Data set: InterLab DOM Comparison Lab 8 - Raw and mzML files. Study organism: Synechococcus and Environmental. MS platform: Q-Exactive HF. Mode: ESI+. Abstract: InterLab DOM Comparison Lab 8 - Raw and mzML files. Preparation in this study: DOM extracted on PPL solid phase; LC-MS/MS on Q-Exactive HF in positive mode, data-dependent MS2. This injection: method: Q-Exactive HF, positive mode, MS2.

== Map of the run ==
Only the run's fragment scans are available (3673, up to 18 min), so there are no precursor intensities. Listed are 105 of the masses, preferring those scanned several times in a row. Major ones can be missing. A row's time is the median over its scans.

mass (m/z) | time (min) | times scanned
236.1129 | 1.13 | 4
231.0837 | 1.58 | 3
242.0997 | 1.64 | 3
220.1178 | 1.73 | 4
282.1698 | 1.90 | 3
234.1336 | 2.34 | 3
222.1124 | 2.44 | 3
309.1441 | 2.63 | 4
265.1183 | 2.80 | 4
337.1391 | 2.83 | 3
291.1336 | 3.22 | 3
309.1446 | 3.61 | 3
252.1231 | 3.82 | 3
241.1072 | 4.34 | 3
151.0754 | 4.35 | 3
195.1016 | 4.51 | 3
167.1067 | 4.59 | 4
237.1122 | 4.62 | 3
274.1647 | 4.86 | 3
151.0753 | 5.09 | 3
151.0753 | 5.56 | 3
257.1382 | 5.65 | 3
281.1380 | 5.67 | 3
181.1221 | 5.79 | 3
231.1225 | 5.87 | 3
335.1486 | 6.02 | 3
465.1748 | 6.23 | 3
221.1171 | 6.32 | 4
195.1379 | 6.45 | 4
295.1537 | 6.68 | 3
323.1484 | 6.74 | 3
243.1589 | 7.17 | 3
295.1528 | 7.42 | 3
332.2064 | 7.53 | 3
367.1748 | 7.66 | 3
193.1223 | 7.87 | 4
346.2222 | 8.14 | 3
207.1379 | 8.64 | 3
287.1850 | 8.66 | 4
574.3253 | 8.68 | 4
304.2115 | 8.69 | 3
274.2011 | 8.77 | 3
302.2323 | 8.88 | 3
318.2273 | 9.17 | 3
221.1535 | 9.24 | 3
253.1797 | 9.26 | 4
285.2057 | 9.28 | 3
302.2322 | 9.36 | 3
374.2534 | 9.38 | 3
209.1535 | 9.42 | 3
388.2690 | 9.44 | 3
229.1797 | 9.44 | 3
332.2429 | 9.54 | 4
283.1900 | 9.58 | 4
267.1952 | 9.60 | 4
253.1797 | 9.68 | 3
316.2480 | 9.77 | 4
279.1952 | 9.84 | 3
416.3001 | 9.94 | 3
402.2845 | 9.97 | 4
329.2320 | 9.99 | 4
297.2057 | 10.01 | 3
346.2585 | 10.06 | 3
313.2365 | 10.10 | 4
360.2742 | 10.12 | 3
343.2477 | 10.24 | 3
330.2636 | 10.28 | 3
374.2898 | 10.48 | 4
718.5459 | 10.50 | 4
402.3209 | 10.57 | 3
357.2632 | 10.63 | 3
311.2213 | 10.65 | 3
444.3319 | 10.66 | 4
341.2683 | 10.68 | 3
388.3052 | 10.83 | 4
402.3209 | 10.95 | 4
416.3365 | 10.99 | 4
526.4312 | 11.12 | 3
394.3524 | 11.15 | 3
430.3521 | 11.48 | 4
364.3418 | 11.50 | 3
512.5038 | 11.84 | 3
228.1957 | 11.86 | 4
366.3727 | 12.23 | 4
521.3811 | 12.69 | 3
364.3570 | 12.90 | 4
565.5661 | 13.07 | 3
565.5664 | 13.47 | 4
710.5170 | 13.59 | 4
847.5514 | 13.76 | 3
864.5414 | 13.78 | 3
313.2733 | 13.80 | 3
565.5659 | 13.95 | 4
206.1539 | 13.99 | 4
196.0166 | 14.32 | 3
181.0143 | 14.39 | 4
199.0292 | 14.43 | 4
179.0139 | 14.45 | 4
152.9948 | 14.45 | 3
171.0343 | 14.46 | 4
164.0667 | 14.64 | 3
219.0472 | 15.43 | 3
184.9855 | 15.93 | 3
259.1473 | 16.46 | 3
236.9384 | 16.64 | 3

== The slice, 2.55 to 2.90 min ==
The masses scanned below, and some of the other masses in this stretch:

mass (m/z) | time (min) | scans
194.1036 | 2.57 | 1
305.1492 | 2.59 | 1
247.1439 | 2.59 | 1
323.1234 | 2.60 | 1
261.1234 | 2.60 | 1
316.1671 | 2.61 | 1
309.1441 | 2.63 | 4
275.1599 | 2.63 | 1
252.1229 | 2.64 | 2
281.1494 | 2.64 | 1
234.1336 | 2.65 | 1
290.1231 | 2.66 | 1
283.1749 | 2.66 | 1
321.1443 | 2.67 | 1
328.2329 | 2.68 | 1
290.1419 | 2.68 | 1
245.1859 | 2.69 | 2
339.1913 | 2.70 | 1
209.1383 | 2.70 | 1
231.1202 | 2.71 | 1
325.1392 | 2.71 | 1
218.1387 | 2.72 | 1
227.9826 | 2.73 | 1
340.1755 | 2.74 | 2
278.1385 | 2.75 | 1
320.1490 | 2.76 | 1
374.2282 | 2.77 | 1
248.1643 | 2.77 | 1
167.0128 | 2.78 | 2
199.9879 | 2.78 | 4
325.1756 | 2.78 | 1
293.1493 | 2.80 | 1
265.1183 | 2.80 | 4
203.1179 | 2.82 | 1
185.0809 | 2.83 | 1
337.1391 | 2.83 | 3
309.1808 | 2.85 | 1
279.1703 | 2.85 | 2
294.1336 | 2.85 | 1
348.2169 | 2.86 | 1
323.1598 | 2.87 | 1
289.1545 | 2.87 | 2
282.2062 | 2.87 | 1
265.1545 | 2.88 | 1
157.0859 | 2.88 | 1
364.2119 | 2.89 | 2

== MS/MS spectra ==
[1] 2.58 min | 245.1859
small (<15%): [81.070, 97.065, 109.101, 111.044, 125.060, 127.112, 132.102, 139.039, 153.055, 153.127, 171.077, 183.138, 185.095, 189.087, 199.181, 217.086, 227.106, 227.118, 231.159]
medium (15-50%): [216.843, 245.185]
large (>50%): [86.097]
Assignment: Tentatively Leucylleucine, CC(C)CC(N)C(=O)NC(CC(C)C)C(=O)O or a related isomer (C12H24N2O3, [M+H]+). Estimated probability 0.55. Class: Carboxylic acids and derivatives.
Candidates for C12H24N2O3 [M+H]+, with the chance of each: Leucylleucine, CC(C)CC(N)C(=O)NC(CC(C)C)C(=O)O, p=0.25 | H-Leu-Ile-OH, CCC(C)C(NC(=O)C(N)CC(C)C)C(=O)O, p=0.12 | H-Ile-Leu-OH, CCC(C)C(N)C(=O)NC(CC(C)C)C(=O)O, p=0.06 | 2-[[(2S)-2-amino-4-methylpentanoyl]amino]hexanoic acid, CCCCC(NC(=O)C(N)CC(C)C)C(=O)O, p=0.03 | other, p=0.54
Peak assignments: 245.185 precursor | 153.127 C10H17O+ (C2H8N2O2 lost) | 97.065 C6H9O+ | 86.097 C5H12N+

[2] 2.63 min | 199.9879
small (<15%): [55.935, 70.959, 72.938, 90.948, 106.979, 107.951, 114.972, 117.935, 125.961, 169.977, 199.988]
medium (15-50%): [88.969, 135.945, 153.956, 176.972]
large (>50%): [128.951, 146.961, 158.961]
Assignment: Reads as inorganic or metal-containing ion. Estimated probability 0.80.

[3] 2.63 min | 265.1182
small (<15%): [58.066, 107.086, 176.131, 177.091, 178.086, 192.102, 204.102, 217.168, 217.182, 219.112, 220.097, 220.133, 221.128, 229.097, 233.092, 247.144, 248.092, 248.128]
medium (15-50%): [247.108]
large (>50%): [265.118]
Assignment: Likely formula C13H16N2O4 ([M+H]+, ion C13H17N2O4+). Estimated probability 0.71.
Peak assignments: 265.118 precursor | 248.092 C13H14NO4+ (NH3 lost) | 247.108 C13H15N2O3+ (H2O lost) | 229.097 C13H13N2O2+ (2 H2O lost)

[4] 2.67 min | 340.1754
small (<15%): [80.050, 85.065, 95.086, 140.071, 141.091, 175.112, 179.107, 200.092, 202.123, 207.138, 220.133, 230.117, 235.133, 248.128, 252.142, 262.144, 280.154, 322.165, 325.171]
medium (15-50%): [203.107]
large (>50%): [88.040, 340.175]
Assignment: Likely formula C17H25NO6 ([M+H]+, ion C17H26NO6+). Estimated probability 0.86.
Peak assignments: 340.175 precursor | 322.165 C17H24NO5+ (H2O lost) | 280.154 C15H22NO4+ (C2H4O2 lost) | 262.144 C15H20NO3+ (C2H6O3 lost) | 248.128 C14H18NO3+ (C3H8O3 lost) | 235.133 C14H19O3+ | 230.117 C14H16NO2+ | 220.133 C13H18NO2+ | 207.138 C13H19O2+ | 203.107 C13H15O2+ | 202.123 C13H16NO+ | 200.092 C9H14NO4+ | 179.107 C11H15O2+ | 175.112 C12H15O+ | 141.091 C8H13O2+ | 140.071 C7H10NO2+ | 95.086 C7H11+ | 88.040 C3H6NO2+ | 80.050 C5H6N+

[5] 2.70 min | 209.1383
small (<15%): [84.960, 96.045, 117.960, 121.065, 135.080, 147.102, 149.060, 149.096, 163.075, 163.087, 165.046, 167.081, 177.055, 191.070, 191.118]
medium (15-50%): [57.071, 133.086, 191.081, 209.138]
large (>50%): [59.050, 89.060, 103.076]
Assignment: By mass alone: 147.102 C7H15O3+, 133.086 C6H13O3+, 103.076 C5H11O2+, 96.045 C5H6NO+, 89.060 C4H9O2+.

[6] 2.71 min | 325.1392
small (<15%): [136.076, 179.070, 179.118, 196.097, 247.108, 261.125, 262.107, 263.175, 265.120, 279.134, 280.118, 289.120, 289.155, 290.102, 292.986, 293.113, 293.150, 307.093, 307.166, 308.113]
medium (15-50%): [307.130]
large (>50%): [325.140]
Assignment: Likely formula C15H20N2O6 ([M+H]+, ion C15H21N2O6+). Estimated probability 0.93.
Candidates for C15H20N2O6 [M+H]+, with the chance of each: COC(=O)C(Cc1ccc(O)cc1)NC(=O)CCC(N)C(=O)O (in silico), p=0.11 | COC(=O)C(Cc1ccc(O)cc1)NC(=O)C(N)CCC(=O)O (in silico), p=0.05 | COc1ccc(CC(NC(CCC(N)=O)C(=O)O)C(=O)O)cc1 (in silico), p=0.03 | other, p=0.81
Peak assignments: 325.140 precursor | 308.113 C15H18NO6+ (NH3 lost) | 307.130 C15H19N2O5+ (H2O lost) | 293.113 C14H17N2O5+ (CH4O lost) | 290.102 C15H16NO5+ (H2O + NH3 lost) | 280.118 C14H18NO5+ (CH3NO lost) | 279.134 C14H19N2O4+ (CH2O2 lost) | 265.120 C13H17N2O4+ (C2H4O2 lost) | 262.107 C14H16NO4+ (CH5NO2 lost) | 247.108 C13H15N2O3+ (C2H6O3 lost) | 196.097 C10H14NO3+ | 179.118 C10H15N2O+ | 179.070 C10H11O3+ | 136.076 C8H10NO+

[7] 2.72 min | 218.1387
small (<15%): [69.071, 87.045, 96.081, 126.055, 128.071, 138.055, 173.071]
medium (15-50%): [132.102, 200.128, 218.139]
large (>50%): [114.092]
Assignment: The ion is C10H20NO4+. Estimated probability 1.00.
Peak assignments: 218.139 precursor | 200.128 C10H18NO3+ (H2O lost) | 138.055 C7H8NO2+ | 132.102 C6H14NO2+ (C4H6O2 lost) | 114.092 C6H12NO+ | 96.081 C6H10N+ | 87.045 C4H7O2+

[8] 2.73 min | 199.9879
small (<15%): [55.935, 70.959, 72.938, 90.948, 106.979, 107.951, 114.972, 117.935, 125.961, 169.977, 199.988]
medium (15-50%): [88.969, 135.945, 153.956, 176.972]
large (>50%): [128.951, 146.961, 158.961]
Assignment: Reads as inorganic or metal-containing ion. Estimated probability 0.80.

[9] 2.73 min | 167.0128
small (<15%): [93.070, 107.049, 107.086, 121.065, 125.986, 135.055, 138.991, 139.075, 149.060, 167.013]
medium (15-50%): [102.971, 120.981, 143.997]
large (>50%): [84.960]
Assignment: Reads as inorganic or metal-containing ion. Estimated probability 0.80.

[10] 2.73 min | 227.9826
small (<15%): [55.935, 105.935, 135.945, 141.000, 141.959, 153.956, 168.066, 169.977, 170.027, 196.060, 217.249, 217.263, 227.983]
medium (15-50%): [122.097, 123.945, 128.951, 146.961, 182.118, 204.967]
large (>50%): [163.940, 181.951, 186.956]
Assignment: Reads as inorganic or metal-containing ion. Estimated probability 0.80.

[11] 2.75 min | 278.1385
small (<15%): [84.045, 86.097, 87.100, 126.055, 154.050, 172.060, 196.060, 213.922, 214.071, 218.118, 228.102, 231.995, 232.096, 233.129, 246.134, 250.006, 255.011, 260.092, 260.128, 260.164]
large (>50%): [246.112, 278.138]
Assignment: The ion is C15H20NO4+. May be an in-source fragment. Estimated probability 0.97.
Peak assignments: 278.138 precursor | 260.128 C15H18NO3+ (H2O lost) | 246.112 C14H16NO3+ (CH4O lost) | 228.102 C14H14NO2+ | 218.118 C13H16NO2+ (C2H4O2 lost) | 196.060 C9H10NO4+ (C6H10 lost) | 172.060 C7H10NO4+ | 154.050 C7H8NO3+ | 126.055 C6H8NO2+ | 86.097 C5H12N+ | 84.045 C4H6NO+

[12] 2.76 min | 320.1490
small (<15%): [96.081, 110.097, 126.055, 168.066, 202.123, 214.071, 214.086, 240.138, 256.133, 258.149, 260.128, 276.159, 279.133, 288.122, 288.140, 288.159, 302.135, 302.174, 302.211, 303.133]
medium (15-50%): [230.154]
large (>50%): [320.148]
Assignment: The ion is C17H22NO5+. Estimated probability 0.98.
Peak assignments: 320.148 precursor | 276.159 C16H22NO3+ (CO2 lost) | 260.128 C15H18NO3+ (C2H4O2 lost) | 258.149 C16H20NO2+ (CH2O3 lost) | 256.133 C16H18NO2+ (CH2O2 + H2O lost) | 240.138 C16H18NO+ (CH4O4 lost) | 230.154 C15H20NO+ (C2H2O4 lost) | 214.071 C9H12NO5+ | 202.123 C13H16NO+ | 168.066 C8H10NO3+ | 126.055 C6H8NO2+ | 110.097 C7H12N+ | 96.081 C6H10N+

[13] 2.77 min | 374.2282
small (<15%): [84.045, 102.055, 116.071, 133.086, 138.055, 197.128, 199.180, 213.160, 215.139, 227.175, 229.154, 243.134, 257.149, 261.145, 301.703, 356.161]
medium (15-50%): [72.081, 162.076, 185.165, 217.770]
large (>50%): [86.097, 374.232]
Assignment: By mass alone: 138.055 C7H8NO2+, 133.086 C6H13O3+, 116.071 C5H10NO2+, 102.055 C4H8NO2+, 86.097 C5H12N+, 84.045 C4H6NO+, 72.081 C4H10N+. Candidate ion formulas, none certain: C17H32N3O6+ 0.50.

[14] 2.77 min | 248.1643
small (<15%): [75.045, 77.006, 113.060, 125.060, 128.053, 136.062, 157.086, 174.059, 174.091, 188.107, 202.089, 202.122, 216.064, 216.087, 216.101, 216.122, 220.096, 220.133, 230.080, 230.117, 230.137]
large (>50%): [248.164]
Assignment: The ion is C15H22NO2+. This scan alone may not settle the call.

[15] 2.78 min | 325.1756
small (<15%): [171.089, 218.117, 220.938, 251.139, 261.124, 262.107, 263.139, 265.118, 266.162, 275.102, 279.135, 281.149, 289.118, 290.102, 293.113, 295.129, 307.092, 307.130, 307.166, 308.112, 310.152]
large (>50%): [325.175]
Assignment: Likely formula C16H24N2O5 ([M+H]+, ion C16H25N2O5+). Estimated probability 0.86.
Candidates for C16H24N2O5 [M+H]+, with the chance of each: COC1=C(NC2=CCCCC2)CC(O)(CO)CC1=NCC(=O)O (in silico), p=0.15 | other, p=0.85
Peak assignments: 325.175 precursor | 310.152 C15H22N2O5+• | 307.166 C16H23N2O4+ (H2O lost) | 295.129 C14H19N2O5+ (C2H6 lost) | 281.149 C14H21N2O4+ (C2H4O lost) | 279.135 C14H19N2O4+ (C2H6O lost) | 266.162 C14H22N2O3+• | 265.118 C13H17N2O4+ (C3H8O lost) | 263.139 C14H19N2O3+ (C2H6O2 lost) | 261.124 C14H17N2O3+ | 251.139 C13H19N2O3+ (C3H6O2 lost) | 218.117 C13H16NO2+

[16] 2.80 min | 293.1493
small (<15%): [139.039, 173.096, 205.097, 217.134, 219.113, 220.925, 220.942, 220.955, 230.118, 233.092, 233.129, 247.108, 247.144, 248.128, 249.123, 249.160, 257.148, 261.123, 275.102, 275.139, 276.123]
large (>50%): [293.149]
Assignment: The ion is C15H21N2O4+. Estimated probability 0.99.
Peak assignments: 293.149 precursor | 276.123 C15H18NO4+ (NH3 lost) | 275.139 C15H19N2O3+ (H2O lost) | 261.123 C14H17N2O3+ (CH4O lost) | 249.160 C14H21N2O2+ (CO2 lost) | 248.128 C14H18NO3+ (CH3NO lost) | 247.144 C14H19N2O2+ (CH2O2 lost) | 247.108 C13H15N2O3+ (C2H6O lost) | 233.129 C13H17N2O2+ (C2H4O2 lost) | 233.092 C12H13N2O3+ (C3H8O lost) | 230.118 C14H16NO2+ (CH5NO2 lost) | 219.113 C12H15N2O2+ (C3H6O2 lost) | 217.134 C13H17N2O+ (C2H4O3 lost) | 205.097 C11H13N2O2+ (C4H8O2 lost) | 173.096 C12H13O+ | 139.039 C7H7O3+

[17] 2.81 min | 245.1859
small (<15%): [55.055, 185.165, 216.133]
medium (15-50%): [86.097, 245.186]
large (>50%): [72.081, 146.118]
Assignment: Likely formula C12H24N2O3 ([M+H]+, ion C12H25N2O3+). Estimated probability 0.99. Class: Carboxylic acids and derivatives.
Peak assignments: 245.186 precursor | 185.165 C10H21N2O+ (C2H4O2 lost) | 146.118 C7H16NO2+ (C5H9NO lost) | 86.097 C5H12N+ | 72.081 C4H10N+ | 55.055 C4H7+

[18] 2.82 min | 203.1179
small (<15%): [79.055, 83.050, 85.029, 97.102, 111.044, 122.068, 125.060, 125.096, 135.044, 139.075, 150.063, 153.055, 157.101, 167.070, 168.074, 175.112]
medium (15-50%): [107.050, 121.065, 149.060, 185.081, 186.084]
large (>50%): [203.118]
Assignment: By mass alone: 157.101 C12H13+, 121.065 C8H9O+, 107.050 C7H7O+, 97.102 C7H13+, 83.050 C5H7O+, 79.055 C6H7+.

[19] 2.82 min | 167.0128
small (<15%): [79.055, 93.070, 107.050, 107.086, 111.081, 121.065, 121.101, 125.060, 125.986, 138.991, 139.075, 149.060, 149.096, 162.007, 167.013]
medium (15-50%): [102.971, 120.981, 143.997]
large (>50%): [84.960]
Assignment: Reads as inorganic or metal-containing ion. This scan alone may not settle the call. Estimated probability 0.78.

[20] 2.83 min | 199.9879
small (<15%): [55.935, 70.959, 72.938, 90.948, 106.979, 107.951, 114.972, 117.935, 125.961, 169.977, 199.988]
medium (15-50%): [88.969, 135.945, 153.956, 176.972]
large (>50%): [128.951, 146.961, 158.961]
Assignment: Reads as inorganic or metal-containing ion. Estimated probability 0.80.

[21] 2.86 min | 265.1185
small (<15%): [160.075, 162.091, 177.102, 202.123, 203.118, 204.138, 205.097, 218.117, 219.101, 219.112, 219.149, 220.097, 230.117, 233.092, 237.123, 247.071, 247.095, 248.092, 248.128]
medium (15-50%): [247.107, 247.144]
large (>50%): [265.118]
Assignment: The ion is C13H17N2O4+. This scan alone may not settle the call.

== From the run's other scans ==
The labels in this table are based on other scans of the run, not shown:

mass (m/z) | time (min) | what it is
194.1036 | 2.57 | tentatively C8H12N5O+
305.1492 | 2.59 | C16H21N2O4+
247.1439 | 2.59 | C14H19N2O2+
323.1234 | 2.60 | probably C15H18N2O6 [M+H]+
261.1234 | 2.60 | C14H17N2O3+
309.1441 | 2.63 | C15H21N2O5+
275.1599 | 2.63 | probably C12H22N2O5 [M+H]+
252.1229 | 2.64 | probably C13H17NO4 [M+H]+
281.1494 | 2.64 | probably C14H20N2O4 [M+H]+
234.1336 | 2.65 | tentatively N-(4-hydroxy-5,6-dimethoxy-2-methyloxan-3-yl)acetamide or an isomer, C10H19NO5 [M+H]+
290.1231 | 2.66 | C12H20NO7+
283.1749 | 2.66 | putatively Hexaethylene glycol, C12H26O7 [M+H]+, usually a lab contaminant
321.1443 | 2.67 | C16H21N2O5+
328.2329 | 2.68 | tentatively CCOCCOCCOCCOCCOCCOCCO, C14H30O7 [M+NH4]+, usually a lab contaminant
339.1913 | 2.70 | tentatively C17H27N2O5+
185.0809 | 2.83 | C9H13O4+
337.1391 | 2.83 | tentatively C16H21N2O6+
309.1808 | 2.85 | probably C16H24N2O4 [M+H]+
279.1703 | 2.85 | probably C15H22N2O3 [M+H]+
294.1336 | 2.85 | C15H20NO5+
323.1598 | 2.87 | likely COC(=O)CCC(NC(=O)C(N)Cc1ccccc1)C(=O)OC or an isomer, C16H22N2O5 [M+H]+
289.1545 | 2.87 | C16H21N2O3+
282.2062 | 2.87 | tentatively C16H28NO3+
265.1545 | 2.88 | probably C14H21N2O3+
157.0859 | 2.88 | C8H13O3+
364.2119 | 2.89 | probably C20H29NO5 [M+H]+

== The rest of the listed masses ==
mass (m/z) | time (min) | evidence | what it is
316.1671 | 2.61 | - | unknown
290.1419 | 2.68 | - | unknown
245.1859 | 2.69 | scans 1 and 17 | tentatively Leucylleucine or an isomer, C12H24N2O3 [M+H]+
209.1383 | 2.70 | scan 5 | unknown
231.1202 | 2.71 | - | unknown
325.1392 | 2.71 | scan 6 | probably C15H20N2O6 [M+H]+
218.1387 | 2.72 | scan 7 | C10H20NO4+
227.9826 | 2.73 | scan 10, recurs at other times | probably an inorganic or metal-containing ion (perhaps background, or a peak's tail)
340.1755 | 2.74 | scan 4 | probably C17H25NO6 [M+H]+
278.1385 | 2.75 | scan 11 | C15H20NO4+
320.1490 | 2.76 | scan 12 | C17H22NO5+
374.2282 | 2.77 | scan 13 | unknown
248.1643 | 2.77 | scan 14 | probably C15H22NO2+
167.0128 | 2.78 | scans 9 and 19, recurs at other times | probably an inorganic or metal-containing ion (perhaps background, or a peak's tail)
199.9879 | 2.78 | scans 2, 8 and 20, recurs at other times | probably an inorganic or metal-containing ion (perhaps background, or a peak's tail)
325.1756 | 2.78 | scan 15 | probably C16H24N2O5 [M+H]+
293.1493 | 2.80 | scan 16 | C15H21N2O4+
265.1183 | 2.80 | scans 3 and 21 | probably C13H16N2O4 [M+H]+
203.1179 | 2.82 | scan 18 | unknown
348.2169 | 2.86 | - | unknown